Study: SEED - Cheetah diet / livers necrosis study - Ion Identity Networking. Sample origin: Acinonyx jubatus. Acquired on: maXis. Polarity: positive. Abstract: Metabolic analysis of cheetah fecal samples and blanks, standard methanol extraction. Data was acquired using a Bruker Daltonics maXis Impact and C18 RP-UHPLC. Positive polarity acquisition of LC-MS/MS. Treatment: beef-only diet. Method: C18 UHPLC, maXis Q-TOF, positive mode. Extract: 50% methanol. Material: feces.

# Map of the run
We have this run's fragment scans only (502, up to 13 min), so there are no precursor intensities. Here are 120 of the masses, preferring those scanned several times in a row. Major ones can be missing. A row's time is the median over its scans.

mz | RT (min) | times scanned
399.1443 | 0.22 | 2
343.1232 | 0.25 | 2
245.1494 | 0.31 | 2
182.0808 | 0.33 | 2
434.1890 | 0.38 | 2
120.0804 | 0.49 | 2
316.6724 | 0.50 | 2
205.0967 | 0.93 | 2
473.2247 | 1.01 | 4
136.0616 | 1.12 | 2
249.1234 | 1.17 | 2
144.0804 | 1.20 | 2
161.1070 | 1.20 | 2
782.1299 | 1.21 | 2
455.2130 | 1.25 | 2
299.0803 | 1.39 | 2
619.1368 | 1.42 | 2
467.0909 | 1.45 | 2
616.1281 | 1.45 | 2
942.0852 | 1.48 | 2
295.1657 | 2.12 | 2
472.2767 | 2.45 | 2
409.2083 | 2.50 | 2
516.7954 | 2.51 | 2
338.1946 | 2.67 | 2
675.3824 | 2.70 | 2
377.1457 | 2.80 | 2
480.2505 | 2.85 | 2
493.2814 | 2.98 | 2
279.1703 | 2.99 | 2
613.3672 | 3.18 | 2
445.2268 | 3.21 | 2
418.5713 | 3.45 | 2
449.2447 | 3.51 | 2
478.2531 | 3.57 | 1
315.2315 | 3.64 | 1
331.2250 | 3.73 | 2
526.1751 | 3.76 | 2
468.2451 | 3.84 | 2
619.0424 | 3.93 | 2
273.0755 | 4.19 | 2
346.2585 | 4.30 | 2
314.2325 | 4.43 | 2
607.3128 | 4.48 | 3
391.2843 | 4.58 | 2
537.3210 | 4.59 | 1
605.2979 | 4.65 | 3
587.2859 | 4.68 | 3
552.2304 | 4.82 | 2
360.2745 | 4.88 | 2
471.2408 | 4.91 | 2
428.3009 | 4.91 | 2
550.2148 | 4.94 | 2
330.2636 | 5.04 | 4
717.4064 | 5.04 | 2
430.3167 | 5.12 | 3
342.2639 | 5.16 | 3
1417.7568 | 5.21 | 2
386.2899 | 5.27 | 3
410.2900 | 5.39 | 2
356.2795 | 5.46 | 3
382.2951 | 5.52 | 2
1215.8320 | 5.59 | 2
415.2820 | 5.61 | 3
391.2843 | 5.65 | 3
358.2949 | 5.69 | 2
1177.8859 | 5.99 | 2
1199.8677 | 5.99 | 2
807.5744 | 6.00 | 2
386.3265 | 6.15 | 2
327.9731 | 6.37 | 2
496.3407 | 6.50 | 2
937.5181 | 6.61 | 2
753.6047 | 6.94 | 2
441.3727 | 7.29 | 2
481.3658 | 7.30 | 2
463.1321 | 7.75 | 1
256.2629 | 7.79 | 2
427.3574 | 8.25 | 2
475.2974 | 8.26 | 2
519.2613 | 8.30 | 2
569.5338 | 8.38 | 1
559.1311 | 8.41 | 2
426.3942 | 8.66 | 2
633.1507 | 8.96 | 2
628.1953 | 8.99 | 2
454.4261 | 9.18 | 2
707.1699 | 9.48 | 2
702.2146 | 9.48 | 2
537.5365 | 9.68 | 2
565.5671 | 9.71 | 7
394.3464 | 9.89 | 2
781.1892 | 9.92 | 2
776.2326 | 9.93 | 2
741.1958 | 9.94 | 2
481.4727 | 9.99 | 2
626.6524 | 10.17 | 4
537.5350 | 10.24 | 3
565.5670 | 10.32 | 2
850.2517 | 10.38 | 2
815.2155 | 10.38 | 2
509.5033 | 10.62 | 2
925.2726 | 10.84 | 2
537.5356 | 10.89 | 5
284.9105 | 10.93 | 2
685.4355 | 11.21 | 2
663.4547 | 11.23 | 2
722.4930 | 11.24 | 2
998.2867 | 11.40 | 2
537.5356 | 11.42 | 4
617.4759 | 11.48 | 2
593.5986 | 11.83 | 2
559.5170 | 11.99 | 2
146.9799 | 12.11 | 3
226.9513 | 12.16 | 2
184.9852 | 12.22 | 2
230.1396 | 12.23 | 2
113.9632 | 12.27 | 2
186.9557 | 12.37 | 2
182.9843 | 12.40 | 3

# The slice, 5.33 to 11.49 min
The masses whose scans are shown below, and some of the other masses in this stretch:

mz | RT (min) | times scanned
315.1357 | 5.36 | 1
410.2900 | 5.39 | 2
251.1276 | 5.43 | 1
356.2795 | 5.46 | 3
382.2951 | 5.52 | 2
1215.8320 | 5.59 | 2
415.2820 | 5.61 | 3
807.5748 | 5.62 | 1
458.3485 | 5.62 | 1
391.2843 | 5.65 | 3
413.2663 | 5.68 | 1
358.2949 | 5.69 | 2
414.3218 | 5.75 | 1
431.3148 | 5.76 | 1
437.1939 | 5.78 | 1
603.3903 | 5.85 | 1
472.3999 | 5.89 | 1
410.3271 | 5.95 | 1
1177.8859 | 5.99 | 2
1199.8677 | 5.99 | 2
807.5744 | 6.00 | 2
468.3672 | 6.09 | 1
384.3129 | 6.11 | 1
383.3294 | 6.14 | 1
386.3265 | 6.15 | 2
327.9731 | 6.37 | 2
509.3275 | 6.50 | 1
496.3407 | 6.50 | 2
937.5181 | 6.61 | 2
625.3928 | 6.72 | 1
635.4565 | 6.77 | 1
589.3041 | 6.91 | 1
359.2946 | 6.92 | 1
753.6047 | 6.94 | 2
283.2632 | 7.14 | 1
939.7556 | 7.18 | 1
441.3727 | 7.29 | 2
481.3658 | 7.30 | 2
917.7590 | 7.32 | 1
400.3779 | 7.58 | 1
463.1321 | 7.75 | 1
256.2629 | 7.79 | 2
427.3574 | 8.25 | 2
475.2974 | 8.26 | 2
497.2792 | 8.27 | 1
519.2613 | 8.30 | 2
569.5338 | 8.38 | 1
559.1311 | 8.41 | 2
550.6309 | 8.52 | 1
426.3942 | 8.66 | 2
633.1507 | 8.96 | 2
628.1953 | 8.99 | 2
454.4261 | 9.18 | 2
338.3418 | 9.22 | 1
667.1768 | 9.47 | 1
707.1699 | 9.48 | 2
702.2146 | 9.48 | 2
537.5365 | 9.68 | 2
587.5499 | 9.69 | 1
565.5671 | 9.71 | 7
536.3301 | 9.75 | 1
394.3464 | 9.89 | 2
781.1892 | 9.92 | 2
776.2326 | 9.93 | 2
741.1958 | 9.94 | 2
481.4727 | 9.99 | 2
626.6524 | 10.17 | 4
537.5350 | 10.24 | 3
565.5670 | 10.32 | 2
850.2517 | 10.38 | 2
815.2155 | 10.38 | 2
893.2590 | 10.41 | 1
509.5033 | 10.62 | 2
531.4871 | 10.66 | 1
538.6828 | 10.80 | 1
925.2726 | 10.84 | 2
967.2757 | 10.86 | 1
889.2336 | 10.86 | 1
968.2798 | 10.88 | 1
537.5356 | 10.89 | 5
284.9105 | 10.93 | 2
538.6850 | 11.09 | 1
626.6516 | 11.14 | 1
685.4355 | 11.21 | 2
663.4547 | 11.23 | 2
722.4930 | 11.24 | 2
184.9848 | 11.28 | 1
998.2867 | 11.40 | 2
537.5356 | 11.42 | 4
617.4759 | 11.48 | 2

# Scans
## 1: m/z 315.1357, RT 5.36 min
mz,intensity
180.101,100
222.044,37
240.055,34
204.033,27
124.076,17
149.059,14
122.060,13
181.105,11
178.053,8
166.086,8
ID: Low-mass fragments fit 166.086 C9H12NO2+, 122.060 C7H8NO+.

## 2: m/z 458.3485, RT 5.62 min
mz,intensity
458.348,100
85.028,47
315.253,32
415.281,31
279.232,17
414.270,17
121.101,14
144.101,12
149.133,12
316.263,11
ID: CAR 18:1;O2, C25H47NO6, [M+H]+; acylcarnitine by its class-specific fragments. Only the carbons, unsaturation and extra oxygens of the chain are known.
Annotated peaks: 458.348: C25H48NO6+ (precursor); 315.253: C18H35O4+; 149.133: C11H17+; 144.101: C7H14NO2+; 121.101: C9H13+; 85.028: C4H5O2+

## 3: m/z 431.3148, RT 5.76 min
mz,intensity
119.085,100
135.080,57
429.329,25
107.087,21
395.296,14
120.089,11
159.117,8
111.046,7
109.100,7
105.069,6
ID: Ion C27H43O4+, likely [M+H]+ of C27H42O4; structure open. This scan alone may not settle the call. (p = 0.76).
Annotated peaks: 135.080: C9H11O+; 119.085: C9H11+; 109.100: C8H13+

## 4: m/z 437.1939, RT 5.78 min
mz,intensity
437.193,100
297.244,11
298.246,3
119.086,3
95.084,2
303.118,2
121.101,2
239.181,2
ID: Best ion formula, uncertain: C24H30NaO6+. This scan alone may not settle the call.

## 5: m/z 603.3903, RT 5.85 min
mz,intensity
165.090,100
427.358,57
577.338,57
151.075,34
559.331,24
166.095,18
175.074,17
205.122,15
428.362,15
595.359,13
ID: Neutral losses: C6H8O6 to 427.358. Low-mass fragments fit 151.075 C9H11O2+.

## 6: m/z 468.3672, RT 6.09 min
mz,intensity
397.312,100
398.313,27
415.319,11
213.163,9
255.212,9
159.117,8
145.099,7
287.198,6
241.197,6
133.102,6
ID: Composition C27H50NO5+; not identified further. This scan alone may not settle the call.

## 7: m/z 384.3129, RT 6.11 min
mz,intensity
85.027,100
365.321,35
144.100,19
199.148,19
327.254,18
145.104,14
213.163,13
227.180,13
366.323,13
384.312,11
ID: Unassigned.

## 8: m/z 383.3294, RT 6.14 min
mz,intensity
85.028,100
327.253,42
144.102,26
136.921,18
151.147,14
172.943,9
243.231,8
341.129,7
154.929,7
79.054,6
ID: Low-mass fragments fit 144.102 C7H14NO2+, 85.028 C4H5O2+, 79.054 C6H7+.

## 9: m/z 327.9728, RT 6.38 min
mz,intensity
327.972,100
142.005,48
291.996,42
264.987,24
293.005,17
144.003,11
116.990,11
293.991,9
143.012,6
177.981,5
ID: Ion C9H6Cl2F6NO+, likely [M+H]+ of C9H5Cl2F6NO; structure open. (p = 0.89).
Ranked candidates for C9H5Cl2F6NO [M+H]+: 48% 2,5-dichloro-4-(1,1,2,3,3,3-hexafluoropropoxy)aniline, Nc1cc(Cl)c(OC(F)(F)C(F)C(F)(F)F)cc1Cl; 3% Nc1c(Cl)cc(OC(F)(F)C(F)C(F)(F)F)cc1Cl (in silico); 49% not listed
Annotated peaks: 327.972: C9H6Cl2F6NO+ (precursor); 291.996: C9H5ClF6NO+; 177.981: C6H6Cl2NO+; 144.003: C3H5ClF2NO+; 143.012: C6H6ClNO+•; 142.005: C6H5ClNO+

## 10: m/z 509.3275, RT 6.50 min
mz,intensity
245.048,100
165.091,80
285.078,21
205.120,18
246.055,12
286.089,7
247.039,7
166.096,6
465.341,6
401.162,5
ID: Ion C29H49O5S+, likely [M+H]+ of C29H48O5S; structure open. (p = 0.88).
Ranked candidates for C29H48O5S [M+H]+: 10% Cc1c(C)c2c(c(C)c1OS(=O)(=O)O)CCC(C)(C=CCC(C)CCCC(C)CCCC(C)C)O2 (in silico); 90% not listed
Annotated peaks: 285.078: C13H17O5S+; 246.055: C10H14O5S+•; 245.048: C10H13O5S+; 165.091: C10H13O2+

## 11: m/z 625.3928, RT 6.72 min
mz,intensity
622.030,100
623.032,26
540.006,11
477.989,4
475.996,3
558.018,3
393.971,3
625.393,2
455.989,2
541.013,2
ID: Best ion formula, uncertain: C34H57O10+. The call may need more than this one scan. Some main peaks are unassigned, so the spectrum may be mixed.

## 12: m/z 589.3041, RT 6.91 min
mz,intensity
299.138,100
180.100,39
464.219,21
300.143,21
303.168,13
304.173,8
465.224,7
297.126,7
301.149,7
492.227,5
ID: Tentatively C=CC1=C(C)C(Cc2[nH]c(Cc3[nH]c(C=C4NC(=O)C(C)=C4CC)c(C)c3CCC(=O)O)c(CCC(=O)O)c2C)NC1=O or a related isomer (C33H40N4O6, [M+H]+). (p = 0.51). Class: Tetrapyrroles and derivatives.
Annotated peaks: 492.227: C31H30N3O3+; 464.219: C31H30NO3+; 303.168: C17H23N2O3+; 299.138: C17H19N2O3+; 297.126: C22H17O+; 180.100: C8H12N4O+•

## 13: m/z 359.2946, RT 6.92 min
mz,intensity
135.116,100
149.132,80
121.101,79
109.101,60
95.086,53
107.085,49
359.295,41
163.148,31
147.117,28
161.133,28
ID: [M+H-H2O]+ of C24H40O3; best candidate, uncertain: Lithocholic acid, CC(CCC(=O)O)C1CCC2C3CCC4CC(O)CCC4(C)C3CCC12C. (p = 0.60). Class: Steroids and steroid derivatives.
Ranked candidates for C24H40O3 [M+H-H2O]+: 60% Lithocholic acid, CC(CCC(=O)O)C1CCC2C3CCC4CC(O)CCC4(C)C3CCC12C; 4% CC(CCC(=O)O)C1CCC2C3CCC4CCCC(O)C4(C)C3CCC12C; 3% 7alpha-Hydroxy-5beta-cholan-24-oic Acid, CC(CCC(=O)O)C1CCC2C3C(O)CC4CCCCC4(C)C3CCC12C; 33% not listed
Annotated peaks: 359.295: C24H39O2+ (precursor); 163.148: C12H19+; 161.133: C12H17+; 149.132: C11H17+; 147.117: C11H15+; 135.116: C10H15+; 121.101: C9H13+; 109.101: C8H13+; 107.085: C8H11+; 95.086: C7H11+

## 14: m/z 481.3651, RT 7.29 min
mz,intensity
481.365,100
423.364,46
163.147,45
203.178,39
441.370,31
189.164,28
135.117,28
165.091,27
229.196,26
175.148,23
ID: Ion C30H50NaO3+, likely [M+Na]+ of C30H50O3; structure open. (p = 0.87).
Annotated peaks: 481.365: C30H50NaO3+ (precursor); 203.178: C15H23+; 189.164: C14H21+; 175.148: C13H19+; 165.091: C10H13O2+; 163.147: C12H19+; 135.117: C10H15+

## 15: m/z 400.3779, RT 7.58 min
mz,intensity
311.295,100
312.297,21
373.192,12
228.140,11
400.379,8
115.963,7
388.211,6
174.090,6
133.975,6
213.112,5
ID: Composition C24H50NO3+; not identified further. This scan alone may not settle the call. (p = 0.97).
Annotated peaks: 400.379: C24H50NO3+ (precursor); 311.295: C20H39O2+

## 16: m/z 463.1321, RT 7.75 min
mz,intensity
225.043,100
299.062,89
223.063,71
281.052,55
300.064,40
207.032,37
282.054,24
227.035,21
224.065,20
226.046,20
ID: Not annotated.

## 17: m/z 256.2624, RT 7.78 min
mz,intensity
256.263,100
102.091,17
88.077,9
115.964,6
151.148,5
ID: Best ion formula, uncertain: C16H34NO+.

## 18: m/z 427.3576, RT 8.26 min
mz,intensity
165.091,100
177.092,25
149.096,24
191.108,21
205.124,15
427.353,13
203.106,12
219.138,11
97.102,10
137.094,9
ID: Ion C29H47O2+, likely [M+H]+ of C29H46O2; structure open. This scan alone may not settle the call. (p = 0.70).
Annotated peaks: 427.353: C29H47O2+ (precursor); 219.138: C14H19O2+; 203.106: C13H15O2+; 177.092: C11H13O2+; 165.091: C10H13O2+; 149.096: C10H13O+; 97.102: C7H13+

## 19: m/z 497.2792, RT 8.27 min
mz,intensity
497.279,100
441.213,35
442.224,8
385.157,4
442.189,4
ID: Best ion formula, uncertain: C28H43NaO4P+. This ion alone may not settle the call.

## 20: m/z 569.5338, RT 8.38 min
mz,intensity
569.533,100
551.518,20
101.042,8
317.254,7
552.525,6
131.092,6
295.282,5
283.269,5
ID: Reads as inorganic or metal-containing ion. This scan alone may not settle the call. (p = 0.78)

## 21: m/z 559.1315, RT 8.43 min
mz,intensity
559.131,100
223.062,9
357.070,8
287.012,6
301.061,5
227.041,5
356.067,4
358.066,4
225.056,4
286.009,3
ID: Reads as siloxane background ion. This scan alone may not settle the call. (p = 0.93)

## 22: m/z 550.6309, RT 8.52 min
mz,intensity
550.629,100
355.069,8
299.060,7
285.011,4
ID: Reads as siloxane background ion. (p = 0.95)

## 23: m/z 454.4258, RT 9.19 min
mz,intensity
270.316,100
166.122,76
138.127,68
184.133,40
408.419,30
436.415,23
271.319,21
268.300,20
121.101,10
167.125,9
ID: Tentatively 10-(octadecylamino)-10-oxodecanoic acid, CCCCCCCCCCCCCCCCCCNC(=O)CCCCCCCCC(=O)O or a related isomer (C28H55NO3, [M+H]+). (p = 0.69).
Annotated peaks: 436.415: C28H54NO2+; 408.419: C27H54NO+; 270.316: C18H40N+; 268.300: C18H38N+; 184.133: C10H18NO2+; 166.122: C10H16NO+; 138.127: C9H16N+; 121.101: C9H13+

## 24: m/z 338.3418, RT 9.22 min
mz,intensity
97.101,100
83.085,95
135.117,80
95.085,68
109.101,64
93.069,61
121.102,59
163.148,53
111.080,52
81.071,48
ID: Ion C22H44NO+, likely [M+H]+ of C22H43NO; structure open. (p = 0.96). Class: Fatty Acyls.
Annotated peaks: 163.148: C12H19+; 135.117: C10H15+; 111.080: C7H11O+; 109.101: C8H13+; 97.101: C7H13+; 95.085: C7H11+; 93.069: C7H9+; 83.085: C6H11+; 81.071: C6H9+

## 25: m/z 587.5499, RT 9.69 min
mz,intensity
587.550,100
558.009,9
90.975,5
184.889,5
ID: Composition C36H72N2NaO2+; not identified further. This ion alone may not settle the call.

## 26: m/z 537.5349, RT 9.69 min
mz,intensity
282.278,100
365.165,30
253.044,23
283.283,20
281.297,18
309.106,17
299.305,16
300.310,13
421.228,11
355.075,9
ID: Likely N-[2-(hexadecanoylamino)ethyl]hexadecanamide, CCCCCCCCCCCCCCCC(=O)NCCNC(=O)CCCCCCCCCCCCCCC or a close isomer (C34H68N2O2, [M+H]+).

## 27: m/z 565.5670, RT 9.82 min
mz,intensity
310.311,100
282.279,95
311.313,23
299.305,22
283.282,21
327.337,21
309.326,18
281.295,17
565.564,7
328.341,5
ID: Likely N-[2-(hexadecanoylamino)ethyl]octadecanamide, CCCCCCCCCCCCCCCCCC(=O)NCCNC(=O)CCCCCCCCCCCCCCC or a close isomer (C36H72N2O2, [M+H]+). (p = 0.73). Class: Fatty Acyls.
Annotated peaks: 565.564: C36H73N2O2+ (precursor); 327.337: C20H43N2O+; 310.311: C20H40NO+; 309.326: C20H41N2+; 299.305: C18H39N2O+; 282.279: C18H36NO+; 281.295: C18H37N2+

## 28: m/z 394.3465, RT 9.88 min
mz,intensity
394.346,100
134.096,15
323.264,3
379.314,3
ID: Likely DODPA, CC(C)(C)CC(C)(C)c1ccc(Nc2ccc(C(C)(C)CC(C)(C)C)cc2)cc1 or a close isomer (C28H43N, [M+H]+). (p = 0.82).
Ranked candidates for C28H43N [M+H]+: 47% DODPA, CC(C)(C)CC(C)(C)c1ccc(Nc2ccc(C(C)(C)CC(C)(C)C)cc2)cc1; 8% CCCCCC(C)(C)c1ccc(Nc2ccc(C(C)(C)CCCCC)cc2)cc1; 4% CCC(C)(C)C(C)(C)c1ccc(Nc2ccc(C(C)(C)C(C)(C)CC)cc2)cc1; 41% not listed
Annotated peaks: 394.346: C28H44N+ (precursor); 134.096: C9H12N+

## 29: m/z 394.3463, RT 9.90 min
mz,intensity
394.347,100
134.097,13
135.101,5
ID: Composition C28H44N+; not identified further. This scan alone may not settle the call.

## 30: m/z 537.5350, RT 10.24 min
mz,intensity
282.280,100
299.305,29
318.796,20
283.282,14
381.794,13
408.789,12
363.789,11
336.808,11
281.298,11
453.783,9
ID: Composition C34H69N2O2+; not identified further.

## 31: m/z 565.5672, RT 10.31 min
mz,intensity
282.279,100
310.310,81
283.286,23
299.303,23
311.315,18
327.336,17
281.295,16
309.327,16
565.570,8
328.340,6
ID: Likely N-[2-(hexadecanoylamino)ethyl]octadecanamide, CCCCCCCCCCCCCCCCCC(=O)NCCNC(=O)CCCCCCCCCCCCCCC or a close isomer (C36H72N2O2, [M+H]+). (p = 0.73).
Annotated peaks: 565.570: C36H73N2O2+ (precursor); 327.336: C20H43N2O+; 310.310: C20H40NO+; 282.279: C18H36NO+; 281.295: C18H37N2+

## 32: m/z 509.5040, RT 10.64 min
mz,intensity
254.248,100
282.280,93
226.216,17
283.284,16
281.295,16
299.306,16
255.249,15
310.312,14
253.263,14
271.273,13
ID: Composition C32H65N2O2+; not identified further. This scan alone may not settle the call.

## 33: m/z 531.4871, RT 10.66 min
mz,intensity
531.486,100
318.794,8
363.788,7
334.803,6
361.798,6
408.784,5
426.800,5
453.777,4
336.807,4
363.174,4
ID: Best ion formula, uncertain: C32H64N2NaO2+. This ion alone may not settle the call.

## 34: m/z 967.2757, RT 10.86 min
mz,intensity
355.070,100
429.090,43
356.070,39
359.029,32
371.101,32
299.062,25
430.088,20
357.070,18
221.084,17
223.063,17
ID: Reads as siloxane background ion. (p = 0.95)

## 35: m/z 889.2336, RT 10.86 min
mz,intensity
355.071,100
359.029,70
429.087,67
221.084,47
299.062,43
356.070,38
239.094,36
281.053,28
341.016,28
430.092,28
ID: No confident match or formula.

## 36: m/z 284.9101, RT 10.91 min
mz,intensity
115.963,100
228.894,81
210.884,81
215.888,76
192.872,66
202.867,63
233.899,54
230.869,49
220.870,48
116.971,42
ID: Reads as inorganic or metal-containing ion. (p = 0.80)

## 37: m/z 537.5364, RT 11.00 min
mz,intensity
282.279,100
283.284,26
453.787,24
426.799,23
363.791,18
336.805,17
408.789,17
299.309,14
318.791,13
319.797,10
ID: Tentatively N-[2-(hexadecanoylamino)ethyl]hexadecanamide, CCCCCCCCCCCCCCCC(=O)NCCNC(=O)CCCCCCCCCCCCCCC or a related isomer (C34H68N2O2, [M+H]+). Some main peaks are unassigned, so the spectrum may be mixed.

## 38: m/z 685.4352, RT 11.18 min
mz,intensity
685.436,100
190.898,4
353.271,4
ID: Composition C42H63NaO4P+; not identified further. This ion alone may not settle the call.

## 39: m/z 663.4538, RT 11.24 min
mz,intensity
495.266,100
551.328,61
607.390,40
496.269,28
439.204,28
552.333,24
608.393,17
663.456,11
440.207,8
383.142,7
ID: [M+H]+ of Tris(2,4-di-tert-butylphenyl)phosphate (C42H63O4P); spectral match. CC(C)(C)c1ccc(OP(=O)(Oc2ccc(C(C)(C)C)cc2C(C)(C)C)Oc2ccc(C(C)(C)C)cc2C(C)(C)C)c(C(C)(C)C)c1 A positional isomer or stereoisomer could give the same spectrum.
Annotated peaks: 663.456: C42H64O4P+ (precursor); 607.390: C38H56O4P+; 551.328: C34H48O4P+; 495.266: C30H40O4P+

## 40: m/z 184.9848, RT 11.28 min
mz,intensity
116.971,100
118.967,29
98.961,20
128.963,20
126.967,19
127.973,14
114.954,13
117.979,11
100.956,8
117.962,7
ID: Reads as inorganic or metal-containing ion. (p = 0.80)

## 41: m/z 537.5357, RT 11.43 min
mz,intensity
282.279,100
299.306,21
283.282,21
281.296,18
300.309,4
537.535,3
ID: Tentatively N-[2-(hexadecanoylamino)ethyl]hexadecanamide, CCCCCCCCCCCCCCCC(=O)NCCNC(=O)CCCCCCCCCCCCCCC or a related isomer (C34H68N2O2, [M+H]+). (p = 0.68). Class: Fatty Acyls.
Annotated peaks: 537.535: C34H69N2O2+ (precursor); 299.306: C18H39N2O+; 282.279: C18H36NO+

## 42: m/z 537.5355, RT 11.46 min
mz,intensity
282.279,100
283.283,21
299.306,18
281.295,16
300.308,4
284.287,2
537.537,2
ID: Tentatively N-[2-(hexadecanoylamino)ethyl]hexadecanamide, CCCCCCCCCCCCCCCC(=O)NCCNC(=O)CCCCCCCCCCCCCCC or a related isomer (C34H68N2O2, [M+H]+). (p = 0.68).
Annotated peaks: 537.537: C34H69N2O2+ (precursor); 299.306: C18H39N2O+; 282.279: C18H36NO+; 281.295: C18H37N2+

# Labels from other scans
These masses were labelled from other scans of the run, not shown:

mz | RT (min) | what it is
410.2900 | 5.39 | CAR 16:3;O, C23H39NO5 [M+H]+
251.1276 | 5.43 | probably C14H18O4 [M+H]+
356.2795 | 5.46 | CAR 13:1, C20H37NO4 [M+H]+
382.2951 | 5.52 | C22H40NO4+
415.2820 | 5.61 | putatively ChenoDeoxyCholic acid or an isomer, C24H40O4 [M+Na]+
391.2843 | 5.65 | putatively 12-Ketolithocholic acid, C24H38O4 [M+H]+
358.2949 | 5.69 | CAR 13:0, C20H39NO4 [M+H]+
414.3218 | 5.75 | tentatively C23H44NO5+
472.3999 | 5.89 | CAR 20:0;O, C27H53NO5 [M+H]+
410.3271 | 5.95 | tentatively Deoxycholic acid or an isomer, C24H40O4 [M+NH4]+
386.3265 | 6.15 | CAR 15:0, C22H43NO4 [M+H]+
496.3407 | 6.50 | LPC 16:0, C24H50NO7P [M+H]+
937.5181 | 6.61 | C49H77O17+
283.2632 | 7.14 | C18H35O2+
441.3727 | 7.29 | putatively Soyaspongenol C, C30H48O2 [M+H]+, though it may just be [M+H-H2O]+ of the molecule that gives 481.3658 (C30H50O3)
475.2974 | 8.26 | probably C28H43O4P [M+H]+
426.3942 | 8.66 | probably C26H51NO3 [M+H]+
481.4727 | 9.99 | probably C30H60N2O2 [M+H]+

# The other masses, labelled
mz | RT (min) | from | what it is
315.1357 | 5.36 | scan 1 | unlabelled
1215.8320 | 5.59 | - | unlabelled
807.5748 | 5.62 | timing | probably [2M+Na]+ of the molecule that gives 415.2820 (putatively ChenoDeoxyCholic acid or an isomer)
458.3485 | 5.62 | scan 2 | CAR 18:1;O2, C25H47NO6 [M+H]+
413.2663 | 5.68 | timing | probably [M+Na]+ of the molecule that gives 391.2843 (putatively 12-Ketolithocholic acid)
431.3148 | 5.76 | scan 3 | probably C27H42O4 [M+H]+
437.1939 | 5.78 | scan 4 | tentatively C24H30NaO6+
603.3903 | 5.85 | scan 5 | unlabelled
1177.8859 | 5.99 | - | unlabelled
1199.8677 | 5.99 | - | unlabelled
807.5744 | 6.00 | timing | probably [2M+Na]+ of the molecule that gives 410.3271 (tentatively Deoxycholic acid or an isomer)
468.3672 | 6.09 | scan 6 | probably C27H50NO5+
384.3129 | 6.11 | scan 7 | unlabelled
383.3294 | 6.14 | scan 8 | unlabelled
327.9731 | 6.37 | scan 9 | probably C9H5Cl2F6NO [M+H]+
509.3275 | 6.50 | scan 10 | probably C29H48O5S [M+H]+
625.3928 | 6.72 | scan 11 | tentatively C34H57O10+ (the spectrum may be mixed)
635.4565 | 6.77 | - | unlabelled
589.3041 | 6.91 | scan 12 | tentatively C=CC1=C(C)C(Cc2[nH]c(Cc3[nH]c(C=C4NC(=O)C(C)=C4CC)c(C)c3CCC(=O)O)c(CCC(=O)O)c2C)NC1=O or an isomer, C33H40N4O6 [M+H]+
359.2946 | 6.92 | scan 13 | tentatively Lithocholic acid, C24H40O3 [M+H-H2O]+
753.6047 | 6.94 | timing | probably [2M+H]+ of the molecule that gives 359.2946 (tentatively Lithocholic acid)
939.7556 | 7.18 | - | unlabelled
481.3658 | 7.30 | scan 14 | probably C30H50O3 [M+Na]+
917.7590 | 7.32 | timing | probably [2M+H]+ of the molecule that gives 481.3658 (C30H50O3)
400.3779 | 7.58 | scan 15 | probably C24H50NO3+
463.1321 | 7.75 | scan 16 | unlabelled
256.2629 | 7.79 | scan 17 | tentatively C16H34NO+
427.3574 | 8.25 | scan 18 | probably C29H46O2 [M+H]+
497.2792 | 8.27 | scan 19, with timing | probably [M+Na]+ of the molecule that gives 475.2974 (C28H43O4P)
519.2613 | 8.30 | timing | probably [M+2Na-H]+ of the molecule that gives 475.2974 (C28H43O4P)
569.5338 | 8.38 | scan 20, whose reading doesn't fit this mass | unlabelled
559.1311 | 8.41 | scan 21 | probably a siloxane background ion
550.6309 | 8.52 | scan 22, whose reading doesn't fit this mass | unlabelled
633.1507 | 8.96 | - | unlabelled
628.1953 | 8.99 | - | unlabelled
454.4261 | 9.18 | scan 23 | tentatively 10-(octadecylamino)-10-oxodecanoic acid or an isomer, C28H55NO3 [M+H]+, usually a lab contaminant
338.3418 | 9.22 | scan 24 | probably C22H43NO [M+H]+
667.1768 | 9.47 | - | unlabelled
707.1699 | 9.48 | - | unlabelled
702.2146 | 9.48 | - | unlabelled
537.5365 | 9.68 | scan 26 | likely N-[2-(hexadecanoylamino)ethyl]hexadecanamide or an isomer, C34H68N2O2 [M+H]+, usually a lab contaminant
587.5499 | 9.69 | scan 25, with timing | probably [M+Na]+ of the molecule that gives 565.5671 (likely N-[2-(hexadecanoylamino)ethyl]octadecanamide or an isomer), usually a lab contaminant
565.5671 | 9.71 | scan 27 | likely N-[2-(hexadecanoylamino)ethyl]octadecanamide or an isomer, C36H72N2O2 [M+H]+, usually a lab contaminant
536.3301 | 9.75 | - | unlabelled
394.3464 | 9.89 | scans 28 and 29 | likely DODPA or an isomer, C28H43N [M+H]+, usually a lab contaminant
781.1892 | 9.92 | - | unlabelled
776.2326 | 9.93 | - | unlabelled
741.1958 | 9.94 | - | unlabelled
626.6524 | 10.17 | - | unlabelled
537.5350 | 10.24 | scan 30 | probably C34H69N2O2+
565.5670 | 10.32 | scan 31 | likely N-[2-(hexadecanoylamino)ethyl]octadecanamide or an isomer, C36H72N2O2 [M+H]+, usually a lab contaminant
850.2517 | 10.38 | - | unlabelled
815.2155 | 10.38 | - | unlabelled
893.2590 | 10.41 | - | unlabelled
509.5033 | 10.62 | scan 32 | probably C32H65N2O2+
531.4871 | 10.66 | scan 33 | tentatively C32H64N2NaO2+
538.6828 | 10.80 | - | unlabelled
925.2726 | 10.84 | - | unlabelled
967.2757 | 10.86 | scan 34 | probably a siloxane background ion
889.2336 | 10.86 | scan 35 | unlabelled
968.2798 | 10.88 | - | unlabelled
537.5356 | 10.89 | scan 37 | tentatively N-[2-(hexadecanoylamino)ethyl]hexadecanamide or an isomer, C34H68N2O2 [M+H]+ (the spectrum may be mixed), usually a lab contaminant
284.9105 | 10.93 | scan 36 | probably an inorganic or metal-containing ion
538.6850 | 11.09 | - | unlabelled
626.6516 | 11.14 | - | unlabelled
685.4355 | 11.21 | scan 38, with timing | probably [M+Na]+ of the molecule that gives 663.4547 (putatively Tris(2,4-di-tert-butylphenyl)phosphate), usually a lab contaminant
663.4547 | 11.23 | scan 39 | putatively Tris(2,4-di-tert-butylphenyl)phosphate, C42H63O4P [M+H]+, usually a lab contaminant
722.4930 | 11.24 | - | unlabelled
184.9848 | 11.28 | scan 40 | probably an inorganic or metal-containing ion
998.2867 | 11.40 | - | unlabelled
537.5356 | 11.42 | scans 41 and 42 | tentatively N-[2-(hexadecanoylamino)ethyl]hexadecanamide or an isomer, C34H68N2O2 [M+H]+, usually a lab contaminant
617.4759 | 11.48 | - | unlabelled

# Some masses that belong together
- At 5.61 min, 2 masses probably come from one molecule, putatively ChenoDeoxyCholic acid or an isomer (C24H40O4): 415.2820 [M+Na]+ and 807.5748 [2M+Na]+.
- At 5.65 min, 2 masses probably come from one molecule, putatively 12-Ketolithocholic acid (C24H38O4): 391.2843 [M+H]+ and 413.2663 [M+Na]+.
- At 5.95 min, 2 masses probably come from one molecule, tentatively Deoxycholic acid or an isomer (C24H40O4): 410.3271 [M+NH4]+ and 807.5744 [2M+Na]+.
- At 6.92 min, 2 masses probably come from one molecule, tentatively Lithocholic acid (C24H40O3): 359.2946 [M+H-H2O]+ and 753.6047 [2M+H]+.
- At 7.30 min, 2 masses probably come from one molecule, C30H50O3: 481.3658 [M+Na]+ and 917.7590 [2M+H]+.
- At 8.26 min, 3 masses probably come from one molecule, C28H43O4P: 475.2974 [M+H]+, 497.2792 [M+Na]+ and 519.2613 [M+2Na-H]+.
- At 9.71 min, 2 masses probably come from one molecule, likely N-[2-(hexadecanoylamino)ethyl]octadecanamide or an isomer (C36H72N2O2), usually a lab contaminant: 565.5671 [M+H]+ and 587.5499 [M+Na]+.
- At 11.23 min, 2 masses probably come from one molecule, putatively Tris(2,4-di-tert-butylphenyl)phosphate (C42H63O4P), usually a lab contaminant: 663.4547 [M+H]+ and 685.4355 [M+Na]+.